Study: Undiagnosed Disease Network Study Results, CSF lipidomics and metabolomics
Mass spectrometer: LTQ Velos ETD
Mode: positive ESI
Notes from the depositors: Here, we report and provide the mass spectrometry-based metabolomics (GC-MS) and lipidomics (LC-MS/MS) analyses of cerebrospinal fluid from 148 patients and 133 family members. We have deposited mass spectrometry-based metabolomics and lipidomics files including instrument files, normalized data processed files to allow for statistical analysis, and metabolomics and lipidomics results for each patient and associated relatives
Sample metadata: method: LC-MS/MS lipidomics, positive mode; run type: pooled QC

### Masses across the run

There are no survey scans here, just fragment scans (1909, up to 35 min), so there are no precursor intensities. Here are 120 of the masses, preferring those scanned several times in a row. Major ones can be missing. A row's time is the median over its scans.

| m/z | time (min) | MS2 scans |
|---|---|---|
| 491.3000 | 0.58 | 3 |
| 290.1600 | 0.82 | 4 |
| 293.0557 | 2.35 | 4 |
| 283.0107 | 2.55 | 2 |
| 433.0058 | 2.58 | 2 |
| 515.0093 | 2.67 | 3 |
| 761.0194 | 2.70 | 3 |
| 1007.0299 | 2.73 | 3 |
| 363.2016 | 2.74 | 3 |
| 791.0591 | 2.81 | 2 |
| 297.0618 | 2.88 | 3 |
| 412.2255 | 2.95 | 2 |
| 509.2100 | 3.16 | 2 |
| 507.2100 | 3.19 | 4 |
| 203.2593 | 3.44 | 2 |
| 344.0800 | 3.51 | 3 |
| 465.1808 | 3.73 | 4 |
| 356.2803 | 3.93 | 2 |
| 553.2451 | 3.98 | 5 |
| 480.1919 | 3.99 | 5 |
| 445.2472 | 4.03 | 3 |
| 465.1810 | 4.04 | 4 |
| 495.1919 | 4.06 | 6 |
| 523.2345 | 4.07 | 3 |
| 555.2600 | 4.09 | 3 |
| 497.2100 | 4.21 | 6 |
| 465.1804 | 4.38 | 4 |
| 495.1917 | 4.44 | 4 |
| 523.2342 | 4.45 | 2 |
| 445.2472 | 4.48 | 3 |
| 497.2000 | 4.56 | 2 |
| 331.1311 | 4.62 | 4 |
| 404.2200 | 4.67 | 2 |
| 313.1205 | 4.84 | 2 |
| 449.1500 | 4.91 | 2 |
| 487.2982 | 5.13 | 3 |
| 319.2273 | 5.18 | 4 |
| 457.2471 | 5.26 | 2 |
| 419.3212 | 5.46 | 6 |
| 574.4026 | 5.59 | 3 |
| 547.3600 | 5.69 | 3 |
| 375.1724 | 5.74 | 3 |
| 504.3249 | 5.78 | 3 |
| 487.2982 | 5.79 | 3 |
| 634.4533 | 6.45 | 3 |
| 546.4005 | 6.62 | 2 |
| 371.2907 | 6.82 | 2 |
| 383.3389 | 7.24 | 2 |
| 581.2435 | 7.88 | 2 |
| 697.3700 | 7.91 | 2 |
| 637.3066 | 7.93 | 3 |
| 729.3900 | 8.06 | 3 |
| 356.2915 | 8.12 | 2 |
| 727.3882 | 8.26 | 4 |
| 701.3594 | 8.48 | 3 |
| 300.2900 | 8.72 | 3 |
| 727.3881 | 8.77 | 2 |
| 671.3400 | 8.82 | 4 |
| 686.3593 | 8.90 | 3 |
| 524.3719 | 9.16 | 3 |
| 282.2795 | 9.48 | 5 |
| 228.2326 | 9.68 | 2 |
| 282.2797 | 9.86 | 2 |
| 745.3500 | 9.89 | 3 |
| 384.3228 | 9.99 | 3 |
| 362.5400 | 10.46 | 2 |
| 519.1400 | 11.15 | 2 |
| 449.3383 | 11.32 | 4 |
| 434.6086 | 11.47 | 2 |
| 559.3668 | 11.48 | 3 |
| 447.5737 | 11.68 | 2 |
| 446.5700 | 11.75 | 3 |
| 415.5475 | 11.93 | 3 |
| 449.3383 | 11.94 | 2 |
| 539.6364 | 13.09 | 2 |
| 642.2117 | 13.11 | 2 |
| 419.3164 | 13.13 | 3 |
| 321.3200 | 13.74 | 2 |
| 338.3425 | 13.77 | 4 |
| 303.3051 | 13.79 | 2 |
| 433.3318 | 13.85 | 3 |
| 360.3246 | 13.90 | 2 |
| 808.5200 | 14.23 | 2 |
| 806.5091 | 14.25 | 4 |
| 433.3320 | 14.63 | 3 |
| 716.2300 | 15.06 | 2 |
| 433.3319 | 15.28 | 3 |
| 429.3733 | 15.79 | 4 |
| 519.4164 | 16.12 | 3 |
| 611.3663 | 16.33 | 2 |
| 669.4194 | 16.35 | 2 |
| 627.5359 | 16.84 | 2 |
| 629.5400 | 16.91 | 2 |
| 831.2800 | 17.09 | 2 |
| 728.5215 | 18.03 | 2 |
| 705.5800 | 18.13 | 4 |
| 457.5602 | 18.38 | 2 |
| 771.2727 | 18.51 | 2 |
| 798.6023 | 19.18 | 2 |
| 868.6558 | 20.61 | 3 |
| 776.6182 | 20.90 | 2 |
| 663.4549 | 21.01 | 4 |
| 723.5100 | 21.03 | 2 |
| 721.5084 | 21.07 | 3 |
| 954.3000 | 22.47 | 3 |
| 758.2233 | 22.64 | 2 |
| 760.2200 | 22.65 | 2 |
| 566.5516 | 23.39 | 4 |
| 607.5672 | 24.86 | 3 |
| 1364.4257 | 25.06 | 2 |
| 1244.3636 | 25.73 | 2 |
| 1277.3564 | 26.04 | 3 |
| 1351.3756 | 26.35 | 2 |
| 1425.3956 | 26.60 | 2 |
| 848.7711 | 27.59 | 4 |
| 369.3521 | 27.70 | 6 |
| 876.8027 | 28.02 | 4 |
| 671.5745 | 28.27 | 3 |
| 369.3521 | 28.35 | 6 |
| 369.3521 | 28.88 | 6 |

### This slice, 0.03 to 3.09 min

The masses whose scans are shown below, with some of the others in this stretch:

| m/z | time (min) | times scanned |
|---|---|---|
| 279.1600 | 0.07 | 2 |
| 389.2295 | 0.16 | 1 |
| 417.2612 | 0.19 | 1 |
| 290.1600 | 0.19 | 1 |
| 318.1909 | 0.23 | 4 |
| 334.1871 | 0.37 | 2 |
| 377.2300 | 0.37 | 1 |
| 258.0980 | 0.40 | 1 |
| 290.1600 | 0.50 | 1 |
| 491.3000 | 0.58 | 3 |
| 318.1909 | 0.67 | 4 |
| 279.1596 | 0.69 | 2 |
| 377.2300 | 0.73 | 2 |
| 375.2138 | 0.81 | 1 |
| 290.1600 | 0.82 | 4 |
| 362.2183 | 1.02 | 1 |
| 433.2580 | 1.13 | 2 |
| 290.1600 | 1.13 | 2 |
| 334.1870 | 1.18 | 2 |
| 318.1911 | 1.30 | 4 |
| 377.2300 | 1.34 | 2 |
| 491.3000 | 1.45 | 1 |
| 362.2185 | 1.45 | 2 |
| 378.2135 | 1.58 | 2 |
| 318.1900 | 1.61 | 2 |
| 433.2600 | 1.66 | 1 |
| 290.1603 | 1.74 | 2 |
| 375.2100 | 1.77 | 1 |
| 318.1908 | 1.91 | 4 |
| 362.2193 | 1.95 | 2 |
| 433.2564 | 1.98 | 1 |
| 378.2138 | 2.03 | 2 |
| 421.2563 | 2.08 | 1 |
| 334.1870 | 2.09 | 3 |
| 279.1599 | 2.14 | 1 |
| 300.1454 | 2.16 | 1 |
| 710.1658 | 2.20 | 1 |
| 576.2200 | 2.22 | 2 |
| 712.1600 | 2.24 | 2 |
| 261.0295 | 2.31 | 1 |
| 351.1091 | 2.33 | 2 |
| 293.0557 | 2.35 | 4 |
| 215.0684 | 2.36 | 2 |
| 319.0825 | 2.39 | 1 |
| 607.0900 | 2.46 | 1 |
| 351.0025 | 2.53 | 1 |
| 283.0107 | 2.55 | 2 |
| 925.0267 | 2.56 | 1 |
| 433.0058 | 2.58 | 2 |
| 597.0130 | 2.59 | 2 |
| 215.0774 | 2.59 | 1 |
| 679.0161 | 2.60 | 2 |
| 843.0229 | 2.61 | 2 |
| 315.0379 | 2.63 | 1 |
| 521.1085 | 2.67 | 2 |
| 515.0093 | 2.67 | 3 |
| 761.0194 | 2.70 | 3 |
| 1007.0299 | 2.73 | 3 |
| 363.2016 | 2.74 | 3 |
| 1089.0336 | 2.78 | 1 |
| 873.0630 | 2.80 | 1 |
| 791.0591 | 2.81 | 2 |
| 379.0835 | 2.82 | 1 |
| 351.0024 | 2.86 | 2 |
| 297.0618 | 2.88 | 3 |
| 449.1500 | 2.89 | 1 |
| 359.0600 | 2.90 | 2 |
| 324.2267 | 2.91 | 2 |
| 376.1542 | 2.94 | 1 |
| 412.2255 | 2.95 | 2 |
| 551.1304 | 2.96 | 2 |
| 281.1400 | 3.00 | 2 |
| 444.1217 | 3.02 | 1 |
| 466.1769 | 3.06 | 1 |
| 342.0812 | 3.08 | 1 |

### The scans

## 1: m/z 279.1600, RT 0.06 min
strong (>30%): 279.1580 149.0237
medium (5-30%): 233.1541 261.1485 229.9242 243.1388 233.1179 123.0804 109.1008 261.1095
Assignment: Likely formula C16H22O4 ([M+H]+, ion C16H23O4+).
Peaks: m/z 109.1008 C8H13+ (loss of C8H10O4); m/z 123.0804 C8H11O+ (loss of C8H12O3); m/z 149.0237 C8H5O3+ (loss of C8H18O); m/z 233.1179 C14H17O3+ (loss of C2H6O); m/z 233.1541 C15H21O2+ (loss of CH2O2); m/z 243.1388 C16H19O2+ (loss of 2 H2O); m/z 261.1485 C16H21O3+ (loss of H2O); m/z 279.1580 precursor

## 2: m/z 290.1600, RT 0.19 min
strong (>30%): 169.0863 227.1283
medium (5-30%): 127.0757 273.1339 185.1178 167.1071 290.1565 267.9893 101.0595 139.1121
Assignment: Ion formula C13H24NO6+; adduct and structure open.
Peaks: m/z 101.0595 C5H9O2+ (loss of C8H15NO4); m/z 127.0757 C7H11O2+ (loss of C6H13NO4); m/z 139.1121 C9H15O+ (loss of C4H9NO5); m/z 167.1071 C10H15O2+ (loss of C3H9NO4); m/z 169.0863 C9H13O3+ (loss of C4H11NO3); m/z 185.1178 C10H17O3+ (loss of C3H7NO3); m/z 227.1283 C12H19O4+ (loss of CH5NO2); m/z 273.1339 C13H21O6+ (loss of NH3)

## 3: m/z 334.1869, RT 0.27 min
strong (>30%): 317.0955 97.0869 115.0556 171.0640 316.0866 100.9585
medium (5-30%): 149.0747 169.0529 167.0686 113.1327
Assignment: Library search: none. No confident formula. By mass alone: 113.1327 C8H17+.

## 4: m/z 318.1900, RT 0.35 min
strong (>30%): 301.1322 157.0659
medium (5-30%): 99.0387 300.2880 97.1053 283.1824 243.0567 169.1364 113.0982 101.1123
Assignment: Ion formula C15H28NO6+; adduct and structure open. This scan alone may not settle the call. Much of the strong signal is not assigned to this ion.

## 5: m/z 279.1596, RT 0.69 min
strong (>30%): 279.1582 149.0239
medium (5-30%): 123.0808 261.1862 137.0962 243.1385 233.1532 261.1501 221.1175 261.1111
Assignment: Likely formula C16H22O4 ([M+H]+, ion C16H23O4+).
Peaks: m/z 123.0808 C8H11O+ (loss of C8H12O3); m/z 137.0962 C9H13O+ (loss of C7H10O3); m/z 149.0239 C8H5O3+ (loss of C8H18O); m/z 221.1175 C13H17O3+ (loss of C3H6O); m/z 233.1532 C15H21O2+ (loss of CH2O2); m/z 243.1385 C16H19O2+ (loss of 2 H2O); m/z 261.1501 C16H21O3+ (loss of H2O); m/z 279.1582 precursor
Chance of each structure for C16H22O4 [M+H]+: Octyl hydrogen phthalate, CCCCCCCCOC(=O)c1ccccc1C(=O)O (15%); not listed (85%)

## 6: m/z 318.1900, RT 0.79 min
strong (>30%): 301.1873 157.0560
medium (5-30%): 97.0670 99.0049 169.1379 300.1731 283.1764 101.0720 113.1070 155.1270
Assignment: Ion formula C15H28NO6+; adduct and structure open. This scan alone may not settle the call.

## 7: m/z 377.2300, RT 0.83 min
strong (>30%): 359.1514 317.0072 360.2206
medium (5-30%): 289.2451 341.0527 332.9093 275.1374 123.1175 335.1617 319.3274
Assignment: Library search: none. No confident formula. By mass alone: 123.1175 C9H15+.

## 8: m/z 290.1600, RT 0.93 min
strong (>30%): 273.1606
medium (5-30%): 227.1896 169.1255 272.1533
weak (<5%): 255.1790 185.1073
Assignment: Ion formula C13H24NO6+; adduct and structure open. This scan alone may not settle the call. Much of the strong signal is not assigned to this ion.

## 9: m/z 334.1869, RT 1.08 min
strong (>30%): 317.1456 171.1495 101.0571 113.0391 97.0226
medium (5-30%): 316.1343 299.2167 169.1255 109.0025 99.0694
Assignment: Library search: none. No confident formula. By mass alone: 171.1495 C9H19N2O+, 113.0391 C9H5+.

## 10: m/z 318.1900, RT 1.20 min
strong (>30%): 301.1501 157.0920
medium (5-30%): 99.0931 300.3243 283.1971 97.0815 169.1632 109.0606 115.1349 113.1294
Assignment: Ion formula C15H28NO6+; adduct and structure open. This scan alone may not settle the call.

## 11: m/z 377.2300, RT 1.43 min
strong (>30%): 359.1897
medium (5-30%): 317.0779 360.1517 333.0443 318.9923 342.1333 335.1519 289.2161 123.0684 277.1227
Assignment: Ion formula probably C20H34NaO5+. This scan alone may not settle the call. Much of the strong signal is not assigned to this ion.

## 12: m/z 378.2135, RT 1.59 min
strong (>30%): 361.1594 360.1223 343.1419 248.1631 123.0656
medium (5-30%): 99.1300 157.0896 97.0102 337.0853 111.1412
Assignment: Ion formula probably C17H32NO8+. This scan alone may not settle the call. Much of the strong signal is not assigned to this ion.

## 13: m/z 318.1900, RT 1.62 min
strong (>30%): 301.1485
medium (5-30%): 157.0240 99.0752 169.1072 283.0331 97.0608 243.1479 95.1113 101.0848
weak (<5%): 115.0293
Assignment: Ion formula C15H28NO6+; adduct and structure open. This scan alone may not settle the call. Much of the strong signal is not assigned to this ion.

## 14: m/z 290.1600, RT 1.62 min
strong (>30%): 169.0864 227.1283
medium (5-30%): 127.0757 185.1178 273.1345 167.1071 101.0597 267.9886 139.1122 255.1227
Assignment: Ion formula C13H24NO6+; adduct and structure open.
Peaks: m/z 101.0597 C5H9O2+ (loss of C8H15NO4); m/z 127.0757 C7H11O2+ (loss of C6H13NO4); m/z 139.1122 C9H15O+ (loss of C4H9NO5); m/z 167.1071 C10H15O2+ (loss of C3H9NO4); m/z 169.0864 C9H13O3+ (loss of C4H11NO3); m/z 185.1178 C10H17O3+ (loss of C3H7NO3); m/z 227.1283 C12H19O4+ (loss of CH5NO2); m/z 255.1227 C13H19O5+ (loss of H2O + NH3); m/z 273.1345 C13H21O6+ (loss of NH3)

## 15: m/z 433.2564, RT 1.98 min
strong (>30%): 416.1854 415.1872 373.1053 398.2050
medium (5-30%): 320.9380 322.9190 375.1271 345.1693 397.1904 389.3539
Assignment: Ion formula probably C23H38NaO6+. Much of the strong signal is not assigned to this ion.

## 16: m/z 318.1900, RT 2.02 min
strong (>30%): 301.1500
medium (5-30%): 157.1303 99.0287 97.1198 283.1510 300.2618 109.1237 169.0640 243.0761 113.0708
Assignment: Ion formula C15H28NO6+; adduct and structure open. This scan alone may not settle the call.

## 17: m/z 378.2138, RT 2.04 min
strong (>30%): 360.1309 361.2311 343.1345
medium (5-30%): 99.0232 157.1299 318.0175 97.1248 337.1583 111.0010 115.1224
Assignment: Ion formula probably C17H32NO8+. This scan alone may not settle the call. Much of the strong signal is not assigned to this ion.

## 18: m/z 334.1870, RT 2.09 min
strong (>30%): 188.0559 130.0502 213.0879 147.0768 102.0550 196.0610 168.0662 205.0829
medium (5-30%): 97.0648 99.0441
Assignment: Ion formula C15H28NO7+; adduct and structure open. This scan alone may not settle the call.
Peaks: m/z 97.0648 C6H9O+; m/z 99.0441 C5H7O2+; m/z 168.0662 C8H10NO3+; m/z 188.0559 C7H10NO5+ (loss of C8H18O2)

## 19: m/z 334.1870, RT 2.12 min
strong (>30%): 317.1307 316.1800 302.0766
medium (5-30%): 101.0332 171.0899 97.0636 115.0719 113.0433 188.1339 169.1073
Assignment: Ion formula C15H28NO7+; adduct and structure open. This scan alone may not settle the call. Much of the strong signal is not assigned to this ion.

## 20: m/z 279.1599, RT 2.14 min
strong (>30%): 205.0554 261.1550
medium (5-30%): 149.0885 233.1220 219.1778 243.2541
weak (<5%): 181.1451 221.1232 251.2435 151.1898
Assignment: Ion formula C16H23O4+; adduct and structure open. This scan alone may not settle the call. Much of the strong signal is not assigned to this ion.

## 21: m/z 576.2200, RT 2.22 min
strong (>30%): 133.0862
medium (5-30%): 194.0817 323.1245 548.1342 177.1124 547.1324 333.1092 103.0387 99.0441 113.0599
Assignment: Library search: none. Candidate ion formulas, none certain: C27H34N3O11+, score 0.08. By mass alone: 133.0862 C6H13O3+, 113.0599 C6H9O2+, 103.0387 C4H7O3+, 99.0441 C5H7O2+. Often a marker: 133.0862 (polyethylene glycol unit); isomers are possible.

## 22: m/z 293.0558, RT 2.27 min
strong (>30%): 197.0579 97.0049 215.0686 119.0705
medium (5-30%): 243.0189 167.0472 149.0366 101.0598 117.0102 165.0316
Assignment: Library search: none. Candidate ion formulas, none certain: C7H19O8P2+, score 0.35; C13H15ClNaO4+, score 0.08. By mass alone: 119.0705 C5H11O3+, 101.0598 C5H9O2+.

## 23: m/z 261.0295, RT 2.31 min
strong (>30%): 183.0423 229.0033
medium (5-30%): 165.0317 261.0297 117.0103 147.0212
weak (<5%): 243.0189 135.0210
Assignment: Reads as metal adduct ion.

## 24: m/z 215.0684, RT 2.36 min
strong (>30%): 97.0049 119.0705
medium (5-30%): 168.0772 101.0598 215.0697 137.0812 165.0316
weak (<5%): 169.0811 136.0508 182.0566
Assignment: Ion formula probably C6H16O6P+.
Peaks: m/z 97.0049 CH6O3P+ (loss of C5H10O3); m/z 101.0598 C5H9O2+; m/z 119.0705 C5H11O3+ (loss of CH5O3P); m/z 165.0316 C5H10O4P+; m/z 215.0697 precursor

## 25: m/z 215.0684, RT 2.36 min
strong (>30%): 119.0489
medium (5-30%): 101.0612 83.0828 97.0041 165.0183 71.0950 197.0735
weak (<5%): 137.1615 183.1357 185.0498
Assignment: Ion formula probably C11H12NaO3+. This scan alone may not settle the call.
Peaks: m/z 119.0489 C8H7O+ (loss of C3H5NaO2)

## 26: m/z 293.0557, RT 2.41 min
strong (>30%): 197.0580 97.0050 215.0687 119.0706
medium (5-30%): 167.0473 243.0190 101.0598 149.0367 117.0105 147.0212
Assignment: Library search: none. Candidate ion formulas, none certain: C7H19O8P2+, score 0.27. By mass alone: 119.0706 C5H11O3+, 101.0598 C5H9O2+.

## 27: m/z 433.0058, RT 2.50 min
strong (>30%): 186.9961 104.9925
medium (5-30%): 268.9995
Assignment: Likely salt cluster ion: C10H15O10Na6+.

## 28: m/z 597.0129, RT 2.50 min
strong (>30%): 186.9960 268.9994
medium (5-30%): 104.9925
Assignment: Likely salt cluster ion: C14H21O14Na8+.

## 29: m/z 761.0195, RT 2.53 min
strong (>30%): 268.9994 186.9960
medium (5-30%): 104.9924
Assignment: Likely salt cluster ion: C18H27O18Na10+.

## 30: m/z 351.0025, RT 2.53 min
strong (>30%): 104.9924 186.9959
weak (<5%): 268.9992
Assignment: Likely salt cluster ion: C8H12O8Na5+.

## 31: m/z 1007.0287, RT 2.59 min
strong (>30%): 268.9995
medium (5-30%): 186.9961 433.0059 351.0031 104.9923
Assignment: Likely salt cluster ion: C24H36O24Na13+.

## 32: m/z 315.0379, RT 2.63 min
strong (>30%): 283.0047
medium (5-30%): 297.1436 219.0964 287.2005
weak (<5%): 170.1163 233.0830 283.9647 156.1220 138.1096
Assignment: Ion formula probably C7H18NaO8P2+. This scan alone may not settle the call.

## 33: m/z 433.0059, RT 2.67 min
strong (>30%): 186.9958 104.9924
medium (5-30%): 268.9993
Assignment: Likely salt cluster ion: C10H15O10Na6+.

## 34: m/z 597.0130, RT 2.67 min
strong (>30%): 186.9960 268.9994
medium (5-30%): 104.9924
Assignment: Likely salt cluster ion: C14H21O14Na8+.

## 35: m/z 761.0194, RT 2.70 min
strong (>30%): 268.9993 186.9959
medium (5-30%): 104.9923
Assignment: Likely salt cluster ion: C18H27O18Na10+.

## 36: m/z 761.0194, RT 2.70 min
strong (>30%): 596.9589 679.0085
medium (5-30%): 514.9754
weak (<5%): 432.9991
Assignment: Likely salt cluster ion: C18H27O18Na10+. This scan alone may not settle the call.

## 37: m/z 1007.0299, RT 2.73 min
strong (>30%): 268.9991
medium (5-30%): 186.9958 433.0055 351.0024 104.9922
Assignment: Likely salt cluster ion: C24H36O24Na13+.

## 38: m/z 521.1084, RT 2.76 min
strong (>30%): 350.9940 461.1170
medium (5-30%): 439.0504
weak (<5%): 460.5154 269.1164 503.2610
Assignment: Ion formula probably C20H21N6O9S+.
Peaks: m/z 350.9940 C13H7N2O8S+ (loss of C7H14N4O); m/z 461.1170 C19H19N5O9+•
Chance of each structure for C20H20N6O9S [M+H]+: Latamoxef, COC1(NC(=O)C(C(=O)O)c2ccc(O)cc2)C(=O)N2C(C(=O)O)=C(CSc3nnnn3C)COC21 (46%); not listed (54%)

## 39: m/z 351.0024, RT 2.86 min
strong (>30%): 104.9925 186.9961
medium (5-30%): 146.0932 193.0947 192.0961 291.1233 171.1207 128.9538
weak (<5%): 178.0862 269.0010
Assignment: Likely salt cluster ion: C8H12O8Na5+.

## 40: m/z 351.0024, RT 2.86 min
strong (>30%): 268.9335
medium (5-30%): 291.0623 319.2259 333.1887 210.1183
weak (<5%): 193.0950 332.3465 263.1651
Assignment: Likely salt cluster ion: C8H12O8Na5+. This scan alone may not settle the call.

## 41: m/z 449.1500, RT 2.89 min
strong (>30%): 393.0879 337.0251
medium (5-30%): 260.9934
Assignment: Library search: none. Candidate ion formulas, none certain: C20H25N4O6S+, score 0.64. If right, neutral C20H24N4O6S, [M+H]+. If C20H25N4O6S+: fragment formulas: 393.0879 C16H17N4O6S+, 337.0251 C12H9N4O6S+, 260.9934 C6H5N4O6S+. Neutral losses: C4H8 to 393.0879.

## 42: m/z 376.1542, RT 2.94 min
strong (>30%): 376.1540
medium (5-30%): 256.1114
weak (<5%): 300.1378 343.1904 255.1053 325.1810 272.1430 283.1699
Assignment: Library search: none. Candidate ion formulas, none certain: C15H26N3O6S+, score 0.33.

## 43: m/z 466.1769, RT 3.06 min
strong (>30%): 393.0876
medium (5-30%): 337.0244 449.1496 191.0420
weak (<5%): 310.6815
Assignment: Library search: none. No confident formula.

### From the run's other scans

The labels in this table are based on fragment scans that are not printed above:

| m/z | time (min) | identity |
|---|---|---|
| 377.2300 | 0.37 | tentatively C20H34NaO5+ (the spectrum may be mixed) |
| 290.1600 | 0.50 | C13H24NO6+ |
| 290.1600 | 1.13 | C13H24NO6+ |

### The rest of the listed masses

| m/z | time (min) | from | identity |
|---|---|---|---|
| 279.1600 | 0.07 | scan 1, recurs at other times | probably C16H22O4 [M+H]+ (perhaps background, or a peak's tail) |
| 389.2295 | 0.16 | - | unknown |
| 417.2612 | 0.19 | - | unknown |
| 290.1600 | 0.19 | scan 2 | C13H24NO6+ |
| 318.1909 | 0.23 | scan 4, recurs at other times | probably C15H28NO6+ (the spectrum may be mixed) (perhaps background, or a peak's tail) |
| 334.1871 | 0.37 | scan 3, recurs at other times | unknown (perhaps background, or a peak's tail) |
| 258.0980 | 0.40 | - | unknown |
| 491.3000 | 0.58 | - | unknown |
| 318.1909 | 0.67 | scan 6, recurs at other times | probably C15H28NO6+ (perhaps background, or a peak's tail) |
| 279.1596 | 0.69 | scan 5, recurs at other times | probably C16H22O4 [M+H]+ (perhaps background, or a peak's tail) |
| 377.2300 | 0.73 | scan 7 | unknown |
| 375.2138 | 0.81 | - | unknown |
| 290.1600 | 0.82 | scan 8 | probably C13H24NO6+ (the spectrum may be mixed) |
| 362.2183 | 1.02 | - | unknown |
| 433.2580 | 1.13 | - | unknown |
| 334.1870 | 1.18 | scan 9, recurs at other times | unknown (perhaps background, or a peak's tail) |
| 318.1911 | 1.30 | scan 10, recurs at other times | probably C15H28NO6+ (perhaps background, or a peak's tail) |
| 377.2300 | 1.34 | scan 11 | tentatively C20H34NaO5+ (the spectrum may be mixed) |
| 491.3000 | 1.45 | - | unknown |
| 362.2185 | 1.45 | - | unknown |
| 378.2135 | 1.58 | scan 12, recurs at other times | tentatively C17H32NO8+ (the spectrum may be mixed) (perhaps background, or a peak's tail) |
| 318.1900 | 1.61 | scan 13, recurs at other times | probably C15H28NO6+ (the spectrum may be mixed) (perhaps background, or a peak's tail) |
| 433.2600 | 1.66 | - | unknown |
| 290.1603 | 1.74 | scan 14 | C13H24NO6+ |
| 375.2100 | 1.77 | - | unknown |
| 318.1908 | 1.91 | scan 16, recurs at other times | probably C15H28NO6+ (perhaps background, or a peak's tail) |
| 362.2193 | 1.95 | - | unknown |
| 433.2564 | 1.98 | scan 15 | tentatively C23H38NaO6+ (the spectrum may be mixed) |
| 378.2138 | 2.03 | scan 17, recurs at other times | tentatively C17H32NO8+ (the spectrum may be mixed) (perhaps background, or a peak's tail) |
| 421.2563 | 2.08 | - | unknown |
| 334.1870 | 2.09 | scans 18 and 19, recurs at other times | probably C15H28NO7+ (perhaps background, or a peak's tail) |
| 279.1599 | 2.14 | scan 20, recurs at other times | probably C16H23O4+ (the spectrum may be mixed) (perhaps background, or a peak's tail) |
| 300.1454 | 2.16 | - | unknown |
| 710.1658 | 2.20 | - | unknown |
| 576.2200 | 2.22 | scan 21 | unknown |
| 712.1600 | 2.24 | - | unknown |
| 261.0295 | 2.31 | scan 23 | probably a metal adduct ion |
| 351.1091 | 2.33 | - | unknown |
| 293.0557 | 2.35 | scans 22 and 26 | unknown |
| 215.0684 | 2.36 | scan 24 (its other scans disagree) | tentatively C6H16O6P+ |
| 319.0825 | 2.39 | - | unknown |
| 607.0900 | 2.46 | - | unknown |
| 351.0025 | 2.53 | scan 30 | probably a salt cluster ion |
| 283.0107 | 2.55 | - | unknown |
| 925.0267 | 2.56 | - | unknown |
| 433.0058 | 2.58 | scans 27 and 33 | probably a salt cluster ion |
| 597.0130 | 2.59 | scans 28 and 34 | probably a salt cluster ion |
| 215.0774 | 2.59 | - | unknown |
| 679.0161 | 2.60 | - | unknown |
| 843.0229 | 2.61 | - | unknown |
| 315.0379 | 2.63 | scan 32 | tentatively C7H18NaO8P2+ |
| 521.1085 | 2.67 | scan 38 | tentatively C20H21N6O9S+ |
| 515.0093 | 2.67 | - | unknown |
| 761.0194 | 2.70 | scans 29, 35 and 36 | probably a salt cluster ion |
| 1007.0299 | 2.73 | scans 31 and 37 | probably a salt cluster ion |
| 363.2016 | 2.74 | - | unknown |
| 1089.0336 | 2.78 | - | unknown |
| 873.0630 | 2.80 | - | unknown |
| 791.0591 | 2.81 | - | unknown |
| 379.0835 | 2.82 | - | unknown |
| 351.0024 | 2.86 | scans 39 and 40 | probably a salt cluster ion |
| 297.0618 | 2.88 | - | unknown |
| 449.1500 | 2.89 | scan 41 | unknown |
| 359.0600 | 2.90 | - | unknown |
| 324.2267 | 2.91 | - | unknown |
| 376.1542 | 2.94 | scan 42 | unknown |
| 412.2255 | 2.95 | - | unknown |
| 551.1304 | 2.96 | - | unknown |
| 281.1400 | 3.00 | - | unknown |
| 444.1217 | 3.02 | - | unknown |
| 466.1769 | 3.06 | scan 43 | unknown |
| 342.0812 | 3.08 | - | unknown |